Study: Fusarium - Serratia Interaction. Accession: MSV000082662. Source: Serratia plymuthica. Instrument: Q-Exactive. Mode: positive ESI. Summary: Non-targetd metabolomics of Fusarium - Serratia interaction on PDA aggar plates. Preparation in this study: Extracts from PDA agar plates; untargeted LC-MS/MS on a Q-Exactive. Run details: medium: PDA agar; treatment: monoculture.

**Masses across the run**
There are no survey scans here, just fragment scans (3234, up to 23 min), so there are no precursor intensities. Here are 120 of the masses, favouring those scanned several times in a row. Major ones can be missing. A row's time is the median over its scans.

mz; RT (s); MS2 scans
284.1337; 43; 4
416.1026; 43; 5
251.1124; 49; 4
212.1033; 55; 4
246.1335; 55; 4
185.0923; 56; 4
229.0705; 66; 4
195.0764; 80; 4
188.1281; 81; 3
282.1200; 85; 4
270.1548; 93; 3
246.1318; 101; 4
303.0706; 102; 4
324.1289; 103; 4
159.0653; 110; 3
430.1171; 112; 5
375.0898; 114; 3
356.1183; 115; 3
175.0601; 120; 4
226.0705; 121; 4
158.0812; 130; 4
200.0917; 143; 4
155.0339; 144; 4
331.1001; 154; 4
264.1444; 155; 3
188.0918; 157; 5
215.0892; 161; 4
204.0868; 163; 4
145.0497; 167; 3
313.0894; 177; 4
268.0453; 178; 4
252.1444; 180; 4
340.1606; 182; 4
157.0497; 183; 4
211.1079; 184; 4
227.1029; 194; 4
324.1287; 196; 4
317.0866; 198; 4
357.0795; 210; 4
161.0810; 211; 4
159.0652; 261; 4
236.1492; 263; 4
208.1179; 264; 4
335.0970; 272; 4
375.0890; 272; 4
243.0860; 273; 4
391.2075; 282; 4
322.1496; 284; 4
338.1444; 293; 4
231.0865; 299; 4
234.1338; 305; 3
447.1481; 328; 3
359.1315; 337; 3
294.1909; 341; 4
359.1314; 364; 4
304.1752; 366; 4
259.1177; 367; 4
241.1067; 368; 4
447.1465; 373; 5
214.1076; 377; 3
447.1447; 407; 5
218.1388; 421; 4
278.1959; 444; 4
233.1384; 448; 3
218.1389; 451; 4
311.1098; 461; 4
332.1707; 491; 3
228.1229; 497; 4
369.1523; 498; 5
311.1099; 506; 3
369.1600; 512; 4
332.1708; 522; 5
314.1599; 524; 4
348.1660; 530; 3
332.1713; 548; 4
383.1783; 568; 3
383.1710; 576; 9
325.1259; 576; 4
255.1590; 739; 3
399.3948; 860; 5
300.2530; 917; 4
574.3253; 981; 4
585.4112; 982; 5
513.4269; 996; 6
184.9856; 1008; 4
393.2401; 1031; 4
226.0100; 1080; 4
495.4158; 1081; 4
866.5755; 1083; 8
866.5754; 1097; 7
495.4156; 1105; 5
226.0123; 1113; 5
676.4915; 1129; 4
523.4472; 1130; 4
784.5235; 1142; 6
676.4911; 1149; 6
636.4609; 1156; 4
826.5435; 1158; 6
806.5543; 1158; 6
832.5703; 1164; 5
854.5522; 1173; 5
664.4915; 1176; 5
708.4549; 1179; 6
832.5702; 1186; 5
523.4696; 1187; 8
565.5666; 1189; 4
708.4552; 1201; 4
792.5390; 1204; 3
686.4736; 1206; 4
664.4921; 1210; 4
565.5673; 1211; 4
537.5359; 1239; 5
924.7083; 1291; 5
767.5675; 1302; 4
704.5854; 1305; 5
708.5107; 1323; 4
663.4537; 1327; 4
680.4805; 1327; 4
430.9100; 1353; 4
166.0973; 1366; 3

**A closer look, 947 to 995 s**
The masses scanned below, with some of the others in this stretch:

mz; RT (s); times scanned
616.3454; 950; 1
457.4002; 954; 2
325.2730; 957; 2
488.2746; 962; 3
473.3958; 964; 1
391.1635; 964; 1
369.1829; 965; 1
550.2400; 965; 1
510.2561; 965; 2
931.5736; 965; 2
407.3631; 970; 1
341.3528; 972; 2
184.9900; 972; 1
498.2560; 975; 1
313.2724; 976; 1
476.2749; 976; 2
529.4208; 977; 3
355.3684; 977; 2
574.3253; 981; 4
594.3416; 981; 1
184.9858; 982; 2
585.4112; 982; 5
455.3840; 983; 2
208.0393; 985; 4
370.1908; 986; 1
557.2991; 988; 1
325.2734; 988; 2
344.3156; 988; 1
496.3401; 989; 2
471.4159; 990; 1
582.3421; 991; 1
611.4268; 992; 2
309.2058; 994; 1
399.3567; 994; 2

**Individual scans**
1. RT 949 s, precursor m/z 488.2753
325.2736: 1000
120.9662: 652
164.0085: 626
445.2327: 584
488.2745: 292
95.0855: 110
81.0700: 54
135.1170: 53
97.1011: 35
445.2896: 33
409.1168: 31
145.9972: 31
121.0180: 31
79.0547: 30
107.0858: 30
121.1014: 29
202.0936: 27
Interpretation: Likely formula C22H44NO7P ([M+Na]+, ion C22H44NNaO7P+). Likely class: Glycerophospholipids.
Assigned peaks: 488.2745: C22H44NNaO7P+ (precursor) | 445.2327: C20H39NaO7P+ loss of C2H5N | 325.2736: C20H37O3+ | 164.0085: C2H8NNaO4P+ | 135.1170: C10H15+ | 95.0855: C7H11+ | 81.0700: C6H9+

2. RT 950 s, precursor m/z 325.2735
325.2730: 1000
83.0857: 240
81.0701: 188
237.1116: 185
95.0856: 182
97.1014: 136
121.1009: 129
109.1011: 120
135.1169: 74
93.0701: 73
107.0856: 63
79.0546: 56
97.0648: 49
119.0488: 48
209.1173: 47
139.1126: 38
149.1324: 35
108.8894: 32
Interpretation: Composition C20H37O3+; not identified further. Likely class: Glycerolipids.
Assigned peaks: 325.2730: C20H37O3+ (precursor) | 149.1324: C11H17+ | 139.1126: C9H15O+ | 135.1169: C10H15+ | 121.1009: C9H13+ | 119.0488: C8H7O+ | 109.1011: C8H13+ | 107.0856: C8H11+ | 97.1014: C7H13+ | 97.0648: C6H9O+ | 95.0856: C7H11+ | 93.0701: C7H9+ | 83.0857: C6H11+ | 81.0701: C6H9+ | 79.0546: C6H7+

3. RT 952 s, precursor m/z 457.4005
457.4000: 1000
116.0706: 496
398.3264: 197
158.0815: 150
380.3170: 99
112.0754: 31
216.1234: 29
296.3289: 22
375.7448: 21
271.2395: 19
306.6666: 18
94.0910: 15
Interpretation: Composition C26H53N2O4+; not identified further.
Assigned peaks: 457.4000: C26H53N2O4+ (precursor) | 398.3264: C23H44NO4+ loss of C3H9N | 380.3170: C23H42NO3+ | 216.1234: C10H18NO4+ | 158.0815: C7H12NO3+ | 116.0706: C5H10NO2+ | 112.0754: C6H10NO+

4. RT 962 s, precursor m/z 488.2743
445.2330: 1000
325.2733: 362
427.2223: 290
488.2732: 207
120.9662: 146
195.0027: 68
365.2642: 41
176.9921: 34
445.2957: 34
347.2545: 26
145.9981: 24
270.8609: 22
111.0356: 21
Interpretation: Likely formula C22H44NO7P ([M+Na]+, ion C22H44NNaO7P+). Likely class: Glycerophospholipids.
Assigned peaks: 488.2732: C22H44NNaO7P+ (precursor) | 445.2330: C20H39NaO7P+ loss of C2H5N | 427.2223: C20H37NaO6P+ loss of C2H7NO | 325.2733: C20H37O3+ | 195.0027: C3H9NaO6P+

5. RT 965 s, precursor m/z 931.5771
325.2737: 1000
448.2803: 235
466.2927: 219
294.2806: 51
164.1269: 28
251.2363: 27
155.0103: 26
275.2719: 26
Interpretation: Composition C44H89N2O14P2+; not identified further. Likely class: Glycerophospholipids.
Assigned peaks: 448.2803: C22H43NO6P+ | 325.2737: C20H37O3+ | 294.2806: C19H36NO+

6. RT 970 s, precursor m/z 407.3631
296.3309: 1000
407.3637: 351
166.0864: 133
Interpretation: Best ion formula, uncertain: C25H47N2O2+.
Assigned peaks: 407.3637: C25H47N2O2+ (precursor) | 296.3309: C20H42N+ | 166.0864: C9H12NO2+
Ranked candidates for C25H46N2O2 [M+H]+: CCCCCCCCCCCCC1C(n2c(O)ccc2O)CC(C)(C)NC1(C)C 0.10 | other 0.90

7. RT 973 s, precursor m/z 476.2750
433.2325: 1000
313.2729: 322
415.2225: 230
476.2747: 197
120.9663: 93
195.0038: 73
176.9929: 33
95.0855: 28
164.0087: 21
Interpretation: C21H44NO7P, seen as [M+Na]+: LPE 16:0. Class: lysophosphatidylethanolamine.
Assigned peaks: 476.2747: C21H44NNaO7P+ (precursor) | 433.2325: C19H39NaO7P+ loss of C2H5N | 415.2225: C19H37NaO6P+ loss of C2H7NO | 313.2729: C19H37O3+ | 195.0038: C3H9NaO6P+ | 176.9929: C3H7NaO5P+ | 164.0087: C2H8NNaO4P+

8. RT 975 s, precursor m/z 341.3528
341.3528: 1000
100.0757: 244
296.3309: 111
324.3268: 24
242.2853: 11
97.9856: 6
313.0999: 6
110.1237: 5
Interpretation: Composition C21H45N2O+; not identified further.
Assigned peaks: 341.3528: C21H45N2O+ (precursor) | 324.3268: C21H42NO+ loss of NH3 | 296.3309: C20H42N+ loss of CH3NO | 242.2853: C16H36N+ loss of C5H9NO | 100.0757: C5H10NO+

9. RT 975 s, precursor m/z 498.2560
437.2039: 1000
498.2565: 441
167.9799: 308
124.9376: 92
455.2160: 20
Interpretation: Comes out with scan 7, and the two masses fit one molecule, C21H44NO7P, as [M+Na]+ there and [M+2Na-H]+ here. Without that clue: Formula candidates: C22H46NO5P2S+, score 0.08.

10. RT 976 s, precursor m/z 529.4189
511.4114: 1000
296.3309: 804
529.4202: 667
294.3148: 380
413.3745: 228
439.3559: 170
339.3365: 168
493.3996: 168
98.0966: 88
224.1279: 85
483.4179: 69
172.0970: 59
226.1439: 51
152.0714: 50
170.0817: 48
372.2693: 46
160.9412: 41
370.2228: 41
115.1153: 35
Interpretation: Likely formula C29H56N2O6 ([M+H]+, ion C29H57N2O6+).
Assigned peaks: 529.4202: C29H57N2O6+ (precursor) | 511.4114: C29H55N2O5+ loss of H2O | 493.3996: C29H53N2O4+ loss of 2 H2O | 483.4179: C28H55N2O4+ loss of CH2O2 | 413.3745: C24H49N2O3+ | 339.3365: C21H43N2O+ | 296.3309: C20H42N+ | 294.3148: C20H40N+ | 226.1439: C12H20NO3+ | 224.1279: C12H18NO3+ | 172.0970: C8H14NO3+ | 170.0817: C8H12NO3+ | 152.0714: C8H10NO2+ | 98.0966: C6H12N+

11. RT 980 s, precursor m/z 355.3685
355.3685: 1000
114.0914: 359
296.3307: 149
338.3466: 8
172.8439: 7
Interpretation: Likely CCCCCCCCCCCCCCCCNCCCCNC(C)=O or a close isomer (C22H46N2O, [M+H]+). Likely class: Carboximidic acids and derivatives.
Assigned peaks: 355.3685: C22H47N2O+ (precursor) | 296.3307: C20H42N+ loss of C2H5NO | 114.0914: C6H12NO+

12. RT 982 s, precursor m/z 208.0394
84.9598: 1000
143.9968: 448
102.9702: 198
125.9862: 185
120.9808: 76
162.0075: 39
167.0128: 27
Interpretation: Probably not a sample metabolite as such: calcium adduct ion, CaC7H10N3O2+.

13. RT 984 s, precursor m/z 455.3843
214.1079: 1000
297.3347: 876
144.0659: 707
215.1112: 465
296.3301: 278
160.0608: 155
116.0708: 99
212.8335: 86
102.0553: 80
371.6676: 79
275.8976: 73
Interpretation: Best ion formula, uncertain: C26H51N2O4+.
Assigned peaks: 296.3301: C20H42N+ | 214.1079: C10H16NO4+ | 160.0608: C6H10NO4+ | 144.0659: C6H10NO3+ | 116.0708: C5H10NO2+ | 102.0553: C4H8NO2+
Ranked candidates for C26H50N2O4 [M+H]+: 2-[4-(icosanoylamino)butanoylamino]acetic acid, CCCCCCCCCCCCCCCCCCCC(=O)NCCCC(=O)NCC(=O)O 0.26 | other 0.74

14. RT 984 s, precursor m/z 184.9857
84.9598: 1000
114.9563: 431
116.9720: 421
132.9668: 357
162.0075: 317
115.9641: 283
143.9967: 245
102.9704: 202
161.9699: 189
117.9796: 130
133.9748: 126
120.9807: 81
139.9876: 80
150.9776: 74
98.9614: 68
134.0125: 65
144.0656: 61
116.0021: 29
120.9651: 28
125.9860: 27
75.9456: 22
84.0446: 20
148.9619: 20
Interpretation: Likely inorganic or metal-containing ion.

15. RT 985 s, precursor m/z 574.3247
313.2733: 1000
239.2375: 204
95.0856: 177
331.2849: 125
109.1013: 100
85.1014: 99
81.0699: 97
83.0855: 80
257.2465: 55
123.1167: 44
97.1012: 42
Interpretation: Likely formula C25H48O11S ([M+NH4]+, ion C25H52NO11S+). Likely class: Glycerolipids.
Assigned peaks: 331.2849: C19H39O4+ | 313.2733: C19H37O3+ | 257.2465: C16H33O2+ | 239.2375: C16H31O+ | 123.1167: C9H15+ | 109.1013: C8H13+ | 97.1012: C7H13+ | 95.0856: C7H11+ | 85.1014: C6H13+ | 83.0855: C6H11+ | 81.0699: C6H9+

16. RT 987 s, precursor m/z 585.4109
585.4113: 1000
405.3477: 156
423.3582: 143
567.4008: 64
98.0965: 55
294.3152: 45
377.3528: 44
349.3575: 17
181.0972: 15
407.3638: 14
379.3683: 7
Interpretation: Formula candidates: C31H57N2O8+, score 0.81. Top candidate: [M+H]+ of C31H56N2O8. Assuming C31H57N2O8+: fragments: 567.4008 C31H55N2O7+, 423.3582 C25H47N2O3+, 407.3638 C25H47N2O2+, 405.3477 C25H45N2O2+, 379.3683 C24H47N2O+, 377.3528 C24H45N2O+, 349.3575 C23H45N2+, 294.3152 C20H40N+, 181.0972 C9H13N2O2+, 98.0965 C6H12N+. Mass differences fit H2O to 567.4008, C6H10O5 to 423.3582, C6H12O6 to 405.3477.

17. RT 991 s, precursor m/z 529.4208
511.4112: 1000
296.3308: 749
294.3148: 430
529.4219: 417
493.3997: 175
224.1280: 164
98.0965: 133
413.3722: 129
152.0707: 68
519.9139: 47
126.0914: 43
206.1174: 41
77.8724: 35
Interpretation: Likely formula C29H56N2O6 ([M+H]+, ion C29H57N2O6+).
Assigned peaks: 529.4219: C29H57N2O6+ (precursor) | 511.4112: C29H55N2O5+ loss of H2O | 493.3997: C29H53N2O4+ loss of 2 H2O | 413.3722: C24H49N2O3+ | 296.3308: C20H42N+ | 294.3148: C20H40N+ | 224.1280: C12H18NO3+ | 206.1174: C12H16NO2+ | 152.0707: C8H10NO2+ | 126.0914: C7H12NO+ | 98.0965: C6H12N+

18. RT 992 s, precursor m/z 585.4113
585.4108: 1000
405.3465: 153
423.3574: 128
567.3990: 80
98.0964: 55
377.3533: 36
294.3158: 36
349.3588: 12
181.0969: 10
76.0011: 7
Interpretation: Formula candidates: C31H57N2O8+, score 0.84. Top candidate: [M+H]+ of C31H56N2O8. Assuming C31H57N2O8+: fragment formulas: 567.3990 C31H55N2O7+, 423.3574 C25H47N2O3+, 405.3465 C25H45N2O2+, 377.3533 C24H45N2O+, 349.3588 C23H45N2+, 294.3158 C20H40N+, 181.0969 C9H13N2O2+, 98.0964 C6H12N+. Mass differences fit H2O to 567.3990, C6H10O5 to 423.3574, C6H12O6 to 405.3465.

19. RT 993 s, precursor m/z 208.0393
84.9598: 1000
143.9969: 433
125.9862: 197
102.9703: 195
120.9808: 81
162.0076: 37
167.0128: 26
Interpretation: Probably not a sample metabolite as such: calcium adduct ion, CaC7H10N3O2+.

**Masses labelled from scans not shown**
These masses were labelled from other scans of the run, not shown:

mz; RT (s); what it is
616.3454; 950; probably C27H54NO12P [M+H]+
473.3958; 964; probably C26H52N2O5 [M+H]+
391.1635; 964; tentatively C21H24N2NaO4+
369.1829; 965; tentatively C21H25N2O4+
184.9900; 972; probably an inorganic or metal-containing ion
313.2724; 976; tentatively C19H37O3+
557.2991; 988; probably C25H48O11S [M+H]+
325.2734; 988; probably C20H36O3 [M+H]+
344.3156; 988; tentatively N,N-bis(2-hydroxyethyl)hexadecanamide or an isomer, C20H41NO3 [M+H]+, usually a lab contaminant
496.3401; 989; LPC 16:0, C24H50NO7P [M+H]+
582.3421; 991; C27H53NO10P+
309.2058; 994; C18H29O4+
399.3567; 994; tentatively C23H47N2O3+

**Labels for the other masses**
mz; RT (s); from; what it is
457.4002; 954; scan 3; C26H53N2O4+
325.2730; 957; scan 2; C20H37O3+
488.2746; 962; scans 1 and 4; probably C22H44NO7P [M+Na]+
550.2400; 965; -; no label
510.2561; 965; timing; probably [M+2Na-H]+ of the molecule that gives 488.2746 (C22H44NO7P)
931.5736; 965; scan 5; C44H89N2O14P2+
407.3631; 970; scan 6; tentatively C25H47N2O2+
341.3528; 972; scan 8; C21H45N2O+
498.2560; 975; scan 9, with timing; probably [M+2Na-H]+ of the molecule that gives 476.2749 (putatively LPE 16:0)
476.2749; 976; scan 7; putatively LPE 16:0, C21H44NO7P [M+Na]+
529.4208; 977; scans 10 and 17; probably C29H56N2O6 [M+H]+
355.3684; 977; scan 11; likely CCCCCCCCCCCCCCCCNCCCCNC(C)=O or an isomer, C22H46N2O [M+H]+, usually a lab contaminant
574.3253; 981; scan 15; probably C25H48O11S [M+NH4]+
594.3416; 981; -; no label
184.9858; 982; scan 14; probably an inorganic or metal-containing ion
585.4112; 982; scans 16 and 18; no label
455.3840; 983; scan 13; tentatively C26H51N2O4+
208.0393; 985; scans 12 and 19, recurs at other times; probably a calcium adduct ion (perhaps background, or a peak's tail)
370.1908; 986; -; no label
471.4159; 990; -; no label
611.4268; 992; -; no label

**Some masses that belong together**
- At 962 s, 2 masses probably come from one molecule, C22H44NO7P: 488.2746 [M+Na]+ and 510.2561 [M+2Na-H]+.
- At 976 s, 2 masses probably come from one molecule, putatively LPE 16:0 (C21H44NO7P): 476.2749 [M+Na]+ and 498.2560 [M+2Na-H]+.